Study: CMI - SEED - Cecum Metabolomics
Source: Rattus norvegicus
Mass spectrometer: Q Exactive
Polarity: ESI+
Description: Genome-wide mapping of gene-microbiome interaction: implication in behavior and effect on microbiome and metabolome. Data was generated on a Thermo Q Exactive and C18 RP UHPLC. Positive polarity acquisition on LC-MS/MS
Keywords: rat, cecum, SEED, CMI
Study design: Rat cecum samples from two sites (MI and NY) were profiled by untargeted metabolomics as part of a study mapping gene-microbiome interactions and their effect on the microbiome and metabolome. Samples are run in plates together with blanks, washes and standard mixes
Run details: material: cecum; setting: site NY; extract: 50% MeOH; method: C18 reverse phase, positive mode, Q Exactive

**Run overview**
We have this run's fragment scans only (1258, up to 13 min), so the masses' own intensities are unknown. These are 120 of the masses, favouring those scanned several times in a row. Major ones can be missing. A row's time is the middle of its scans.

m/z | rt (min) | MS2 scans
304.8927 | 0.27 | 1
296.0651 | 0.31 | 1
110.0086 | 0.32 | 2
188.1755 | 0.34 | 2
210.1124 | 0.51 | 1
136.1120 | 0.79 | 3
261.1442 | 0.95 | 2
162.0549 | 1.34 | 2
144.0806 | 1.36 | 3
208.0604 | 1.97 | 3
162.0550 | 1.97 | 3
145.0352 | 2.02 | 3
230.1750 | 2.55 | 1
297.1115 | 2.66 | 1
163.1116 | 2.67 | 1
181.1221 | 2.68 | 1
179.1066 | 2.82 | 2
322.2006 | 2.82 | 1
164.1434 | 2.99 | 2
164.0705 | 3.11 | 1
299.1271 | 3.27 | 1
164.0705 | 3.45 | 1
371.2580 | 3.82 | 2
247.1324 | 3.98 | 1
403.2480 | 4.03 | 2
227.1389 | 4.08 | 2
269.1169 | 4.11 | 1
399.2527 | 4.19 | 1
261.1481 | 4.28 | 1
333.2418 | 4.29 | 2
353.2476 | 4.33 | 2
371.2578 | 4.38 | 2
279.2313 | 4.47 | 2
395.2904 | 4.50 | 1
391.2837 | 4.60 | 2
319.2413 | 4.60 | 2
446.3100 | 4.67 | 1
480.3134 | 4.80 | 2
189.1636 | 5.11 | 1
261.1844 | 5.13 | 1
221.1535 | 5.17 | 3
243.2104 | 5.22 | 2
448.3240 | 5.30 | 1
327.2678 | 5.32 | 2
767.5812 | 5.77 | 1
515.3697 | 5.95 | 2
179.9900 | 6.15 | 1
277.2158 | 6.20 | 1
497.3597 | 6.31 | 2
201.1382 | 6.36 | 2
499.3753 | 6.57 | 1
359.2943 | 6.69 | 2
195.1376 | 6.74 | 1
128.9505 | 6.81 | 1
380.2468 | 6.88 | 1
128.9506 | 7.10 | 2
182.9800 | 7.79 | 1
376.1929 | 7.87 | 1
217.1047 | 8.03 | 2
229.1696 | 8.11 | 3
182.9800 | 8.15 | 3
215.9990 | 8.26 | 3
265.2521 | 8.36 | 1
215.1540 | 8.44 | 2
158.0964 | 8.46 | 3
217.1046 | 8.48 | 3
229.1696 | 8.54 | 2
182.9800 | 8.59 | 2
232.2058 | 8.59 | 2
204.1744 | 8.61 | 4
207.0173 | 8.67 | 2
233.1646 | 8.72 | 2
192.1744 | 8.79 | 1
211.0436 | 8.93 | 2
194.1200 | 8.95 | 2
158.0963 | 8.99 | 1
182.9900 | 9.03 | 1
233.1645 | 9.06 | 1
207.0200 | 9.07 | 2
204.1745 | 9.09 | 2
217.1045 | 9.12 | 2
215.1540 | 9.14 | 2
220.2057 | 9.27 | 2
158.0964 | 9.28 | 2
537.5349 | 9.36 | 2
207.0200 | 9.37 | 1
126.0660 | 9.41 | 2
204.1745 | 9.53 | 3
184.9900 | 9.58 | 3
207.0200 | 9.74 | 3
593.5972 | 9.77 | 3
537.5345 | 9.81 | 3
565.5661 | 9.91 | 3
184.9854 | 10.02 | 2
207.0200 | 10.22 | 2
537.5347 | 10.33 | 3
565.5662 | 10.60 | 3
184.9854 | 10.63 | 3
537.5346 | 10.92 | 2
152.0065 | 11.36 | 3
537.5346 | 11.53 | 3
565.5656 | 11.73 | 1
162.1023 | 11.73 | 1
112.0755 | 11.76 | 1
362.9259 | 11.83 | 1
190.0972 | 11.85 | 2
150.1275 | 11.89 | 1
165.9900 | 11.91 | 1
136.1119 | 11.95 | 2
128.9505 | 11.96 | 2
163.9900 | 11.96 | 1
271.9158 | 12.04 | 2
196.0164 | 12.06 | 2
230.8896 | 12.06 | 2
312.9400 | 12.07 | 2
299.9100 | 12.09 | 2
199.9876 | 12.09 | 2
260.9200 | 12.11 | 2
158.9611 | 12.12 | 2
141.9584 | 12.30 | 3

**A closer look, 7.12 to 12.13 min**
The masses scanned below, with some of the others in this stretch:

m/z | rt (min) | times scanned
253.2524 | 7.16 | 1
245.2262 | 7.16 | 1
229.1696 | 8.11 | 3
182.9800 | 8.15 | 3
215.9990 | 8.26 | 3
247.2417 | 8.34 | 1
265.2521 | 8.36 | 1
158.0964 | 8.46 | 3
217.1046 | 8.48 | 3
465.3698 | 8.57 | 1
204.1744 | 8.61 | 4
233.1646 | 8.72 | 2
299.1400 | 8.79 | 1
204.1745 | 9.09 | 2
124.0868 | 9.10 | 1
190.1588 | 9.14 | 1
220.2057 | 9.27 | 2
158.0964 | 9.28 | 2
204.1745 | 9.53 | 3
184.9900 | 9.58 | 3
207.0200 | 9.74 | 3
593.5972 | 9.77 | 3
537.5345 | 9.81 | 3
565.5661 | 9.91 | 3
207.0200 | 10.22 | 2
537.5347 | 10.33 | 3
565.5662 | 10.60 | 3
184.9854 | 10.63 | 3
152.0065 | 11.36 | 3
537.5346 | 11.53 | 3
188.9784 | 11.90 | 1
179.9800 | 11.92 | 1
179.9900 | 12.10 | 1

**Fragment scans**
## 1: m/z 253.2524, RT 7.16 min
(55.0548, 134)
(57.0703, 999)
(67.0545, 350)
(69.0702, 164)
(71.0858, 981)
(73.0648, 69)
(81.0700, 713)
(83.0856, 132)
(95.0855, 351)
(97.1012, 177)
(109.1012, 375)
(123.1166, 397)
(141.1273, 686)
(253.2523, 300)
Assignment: The ion is C17H33O+. Estimated probability 1.00.
Assigned peaks: m/z 55.0548 C4H7+ | m/z 57.0703 C4H9+ | m/z 67.0545 C5H7+ | m/z 69.0702 C5H9+ | m/z 71.0858 C5H11+ | m/z 73.0648 C4H9O+ | m/z 81.0700 C6H9+ | m/z 83.0856 C6H11+ | m/z 95.0855 C7H11+ | m/z 97.1012 C7H13+ | m/z 109.1012 C8H13+ | m/z 123.1166 C9H15+ | m/z 141.1273 C9H17O+ | m/z 253.2523 C17H33O+ precursor

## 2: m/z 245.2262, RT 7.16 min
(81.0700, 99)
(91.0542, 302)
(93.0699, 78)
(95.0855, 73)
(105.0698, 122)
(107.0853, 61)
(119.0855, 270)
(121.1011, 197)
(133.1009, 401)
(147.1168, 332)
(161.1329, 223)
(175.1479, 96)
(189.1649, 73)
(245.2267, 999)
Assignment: The ion is C18H29+. Estimated probability 1.00.
Assigned peaks: m/z 81.0700 C6H9+ | m/z 91.0542 C7H7+ | m/z 93.0699 C7H9+ | m/z 95.0855 C7H11+ | m/z 105.0698 C8H9+ | m/z 107.0853 C8H11+ | m/z 119.0855 C9H11+ | m/z 121.1011 C9H13+ | m/z 133.1009 C10H13+ | m/z 147.1168 C11H15+ (C7H14 lost) | m/z 161.1329 C12H17+ (C6H12 lost) | m/z 175.1479 C13H19+ (C5H10 lost) | m/z 245.2267 C18H29+ precursor

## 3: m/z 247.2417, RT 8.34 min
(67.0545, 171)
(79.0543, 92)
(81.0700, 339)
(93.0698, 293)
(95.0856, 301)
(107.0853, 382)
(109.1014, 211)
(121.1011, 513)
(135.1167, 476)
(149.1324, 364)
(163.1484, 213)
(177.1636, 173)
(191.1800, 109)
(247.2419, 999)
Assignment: The ion is C18H31+. Estimated probability 1.00.
Assigned peaks: m/z 67.0545 C5H7+ | m/z 79.0543 C6H7+ | m/z 81.0700 C6H9+ | m/z 93.0698 C7H9+ | m/z 95.0856 C7H11+ | m/z 107.0853 C8H11+ | m/z 109.1014 C8H13+ | m/z 121.1011 C9H13+ | m/z 135.1167 C10H15+ | m/z 149.1324 C11H17+ (C7H14 lost) | m/z 163.1484 C12H19+ (C6H12 lost) | m/z 177.1636 C13H21+ (C5H10 lost) | m/z 191.1800 C14H23+ (C4H8 lost) | m/z 247.2419 C18H31+ precursor

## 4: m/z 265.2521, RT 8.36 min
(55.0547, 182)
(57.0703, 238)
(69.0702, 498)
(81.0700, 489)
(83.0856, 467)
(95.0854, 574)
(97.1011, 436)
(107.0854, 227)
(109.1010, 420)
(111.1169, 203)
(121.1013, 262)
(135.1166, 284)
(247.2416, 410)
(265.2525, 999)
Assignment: C18H34O2, seen as [M+H-H2O]+: FA 18:1. The chain is known only by its carbons and double bonds. (fatty acid).
Assigned peaks: m/z 55.0547 C4H7+ | m/z 57.0703 C4H9+ | m/z 69.0702 C5H9+ | m/z 81.0700 C6H9+ | m/z 83.0856 C6H11+ | m/z 95.0854 C7H11+ | m/z 97.1011 C7H13+ | m/z 107.0854 C8H11+ | m/z 109.1010 C8H13+ | m/z 111.1169 C8H15+ | m/z 121.1013 C9H13+ | m/z 135.1166 C10H15+ | m/z 247.2416 C18H31+ (H2O lost) | m/z 265.2525 C18H33O+ precursor

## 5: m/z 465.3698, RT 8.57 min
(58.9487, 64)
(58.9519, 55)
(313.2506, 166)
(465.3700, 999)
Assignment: Likely formula C30H50O2 ([M+Na]+, ion C30H50NaO2+). Estimated probability 0.72. Likely class: Steroids and steroid derivatives.
Candidates for C30H50O2 [M+Na]+, with the chance of each: Betulin, C=C(C)C1CCC2(CO)CCC3(C)C(CCC4C5(C)CCC(O)C(C)(C)C5CCC43C)C12, p=27% | Uvaol, CC1CCC2(CO)CCC3(C)C(=CCC4C5(C)CCC(O)C(C)(C)C5CCC43C)C2C1C, p=3% | none of these, p=70%
Assigned peaks: m/z 313.2506 C20H34NaO+ | m/z 465.3700 C30H50NaO2+ precursor

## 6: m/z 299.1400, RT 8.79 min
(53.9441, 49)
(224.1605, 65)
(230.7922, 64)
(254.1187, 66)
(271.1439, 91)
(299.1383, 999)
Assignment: The ion is C17H19N2O3+. A better scan would help confirm this.

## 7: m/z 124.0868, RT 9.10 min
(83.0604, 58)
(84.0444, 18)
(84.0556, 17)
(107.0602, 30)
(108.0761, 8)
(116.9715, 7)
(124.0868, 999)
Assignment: The ion is C6H10N3+. Estimated probability 1.00. Likely class: Diazines.
Assigned peaks: m/z 83.0604 C4H7N2+ (C2H3N lost) | m/z 84.0556 C3H6N3+ (C3H4 lost) | m/z 107.0602 C6H7N2+ (NH3 lost) | m/z 124.0868 C6H10N3+ precursor

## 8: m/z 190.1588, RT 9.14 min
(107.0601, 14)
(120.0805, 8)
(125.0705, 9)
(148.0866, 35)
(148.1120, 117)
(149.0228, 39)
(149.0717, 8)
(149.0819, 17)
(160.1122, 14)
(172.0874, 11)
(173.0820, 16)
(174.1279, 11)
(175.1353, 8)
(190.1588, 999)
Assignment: The ion is C13H20N+. Estimated probability 1.00.
Candidates for C13H19N [M+H]+, with the chance of each: 3,3-dimethyl-6-propan-2-yl-1,2-dihydroindole, CC(C)c1ccc2c(c1)NCC2(C)C, p=4% | 2-methyl-8-propan-2-yl-1,2,3,4-tetrahydroquinoline, CC1CCc2cccc(C(C)C)c2N1, p=4% | 3,3-dimethyl-7-propan-2-yl-1,2-dihydroindole, CC(C)c1cccc2c1NCC2(C)C, p=4% | none of these, p=88%
Assigned peaks: m/z 120.0805 C8H10N+ (C5H10 lost) | m/z 148.1120 C10H14N+ (C3H6 lost) | m/z 160.1122 C11H14N+ (C2H6 lost) | m/z 174.1279 C12H16N+ (CH4 lost) | m/z 190.1588 C13H20N+ precursor

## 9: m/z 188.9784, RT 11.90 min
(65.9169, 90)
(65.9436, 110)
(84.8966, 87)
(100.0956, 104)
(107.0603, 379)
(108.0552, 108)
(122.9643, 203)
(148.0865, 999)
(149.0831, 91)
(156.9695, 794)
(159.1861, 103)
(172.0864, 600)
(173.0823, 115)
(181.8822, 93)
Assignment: No confident formula. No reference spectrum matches.

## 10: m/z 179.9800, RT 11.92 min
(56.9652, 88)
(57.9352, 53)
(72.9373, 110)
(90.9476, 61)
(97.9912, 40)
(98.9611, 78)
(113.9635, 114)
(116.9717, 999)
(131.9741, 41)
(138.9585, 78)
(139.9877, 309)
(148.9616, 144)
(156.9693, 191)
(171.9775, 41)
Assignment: Likely inorganic or metal-containing ion. Estimated probability 0.80.

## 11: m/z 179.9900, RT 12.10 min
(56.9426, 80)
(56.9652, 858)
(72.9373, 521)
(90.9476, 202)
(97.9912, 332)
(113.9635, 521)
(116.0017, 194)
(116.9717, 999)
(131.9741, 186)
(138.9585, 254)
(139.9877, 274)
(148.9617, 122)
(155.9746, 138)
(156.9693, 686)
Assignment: Likely inorganic or metal-containing ion. Estimated probability 0.80.

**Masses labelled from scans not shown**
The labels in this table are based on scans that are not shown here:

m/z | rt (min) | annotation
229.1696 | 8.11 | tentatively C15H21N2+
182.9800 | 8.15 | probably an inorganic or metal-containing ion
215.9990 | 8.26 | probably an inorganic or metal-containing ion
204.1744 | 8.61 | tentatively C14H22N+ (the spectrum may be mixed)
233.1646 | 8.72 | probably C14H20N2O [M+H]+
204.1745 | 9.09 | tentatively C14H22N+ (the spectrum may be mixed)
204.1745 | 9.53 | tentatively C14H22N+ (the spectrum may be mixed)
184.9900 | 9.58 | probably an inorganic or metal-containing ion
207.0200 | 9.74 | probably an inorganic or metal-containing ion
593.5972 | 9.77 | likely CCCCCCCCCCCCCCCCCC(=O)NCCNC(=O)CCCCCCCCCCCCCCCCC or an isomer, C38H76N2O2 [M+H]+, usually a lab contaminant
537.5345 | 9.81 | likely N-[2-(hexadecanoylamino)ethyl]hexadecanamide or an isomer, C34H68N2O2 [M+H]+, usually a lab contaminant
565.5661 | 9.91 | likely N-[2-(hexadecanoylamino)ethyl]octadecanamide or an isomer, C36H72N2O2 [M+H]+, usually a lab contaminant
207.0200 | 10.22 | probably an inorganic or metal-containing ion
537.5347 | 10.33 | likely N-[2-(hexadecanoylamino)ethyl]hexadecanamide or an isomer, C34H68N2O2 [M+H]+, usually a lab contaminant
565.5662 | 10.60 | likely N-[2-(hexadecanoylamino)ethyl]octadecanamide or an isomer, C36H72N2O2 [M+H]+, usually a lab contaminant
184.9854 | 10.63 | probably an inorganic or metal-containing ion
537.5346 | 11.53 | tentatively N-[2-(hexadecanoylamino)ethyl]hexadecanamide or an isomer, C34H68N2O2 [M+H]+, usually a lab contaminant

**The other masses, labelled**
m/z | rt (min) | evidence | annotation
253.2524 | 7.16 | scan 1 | C17H33O+
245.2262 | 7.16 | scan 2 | C18H29+
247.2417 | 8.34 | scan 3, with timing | probably [M+H-2H2O]+ of the molecule that gives 265.2521 (putatively FA 18:1)
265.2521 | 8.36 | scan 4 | putatively FA 18:1, C18H34O2 [M+H-H2O]+
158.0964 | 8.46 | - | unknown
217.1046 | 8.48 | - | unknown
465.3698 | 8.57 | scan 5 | probably C30H50O2 [M+Na]+
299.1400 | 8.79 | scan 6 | probably C17H19N2O3+
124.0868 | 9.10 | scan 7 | C6H10N3+
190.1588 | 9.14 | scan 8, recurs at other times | C13H20N+ (perhaps background, or a peak's tail)
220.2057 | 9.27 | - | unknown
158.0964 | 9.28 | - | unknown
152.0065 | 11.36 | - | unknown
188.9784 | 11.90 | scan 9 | unknown
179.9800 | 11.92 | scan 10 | probably an inorganic or metal-containing ion
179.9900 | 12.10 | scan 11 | probably an inorganic or metal-containing ion

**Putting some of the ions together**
- At 8.36 min, 2 masses probably come from one molecule, putatively FA 18:1 (C18H34O2): 265.2521 [M+H-H2O]+ and 247.2417 [M+H-2H2O]+.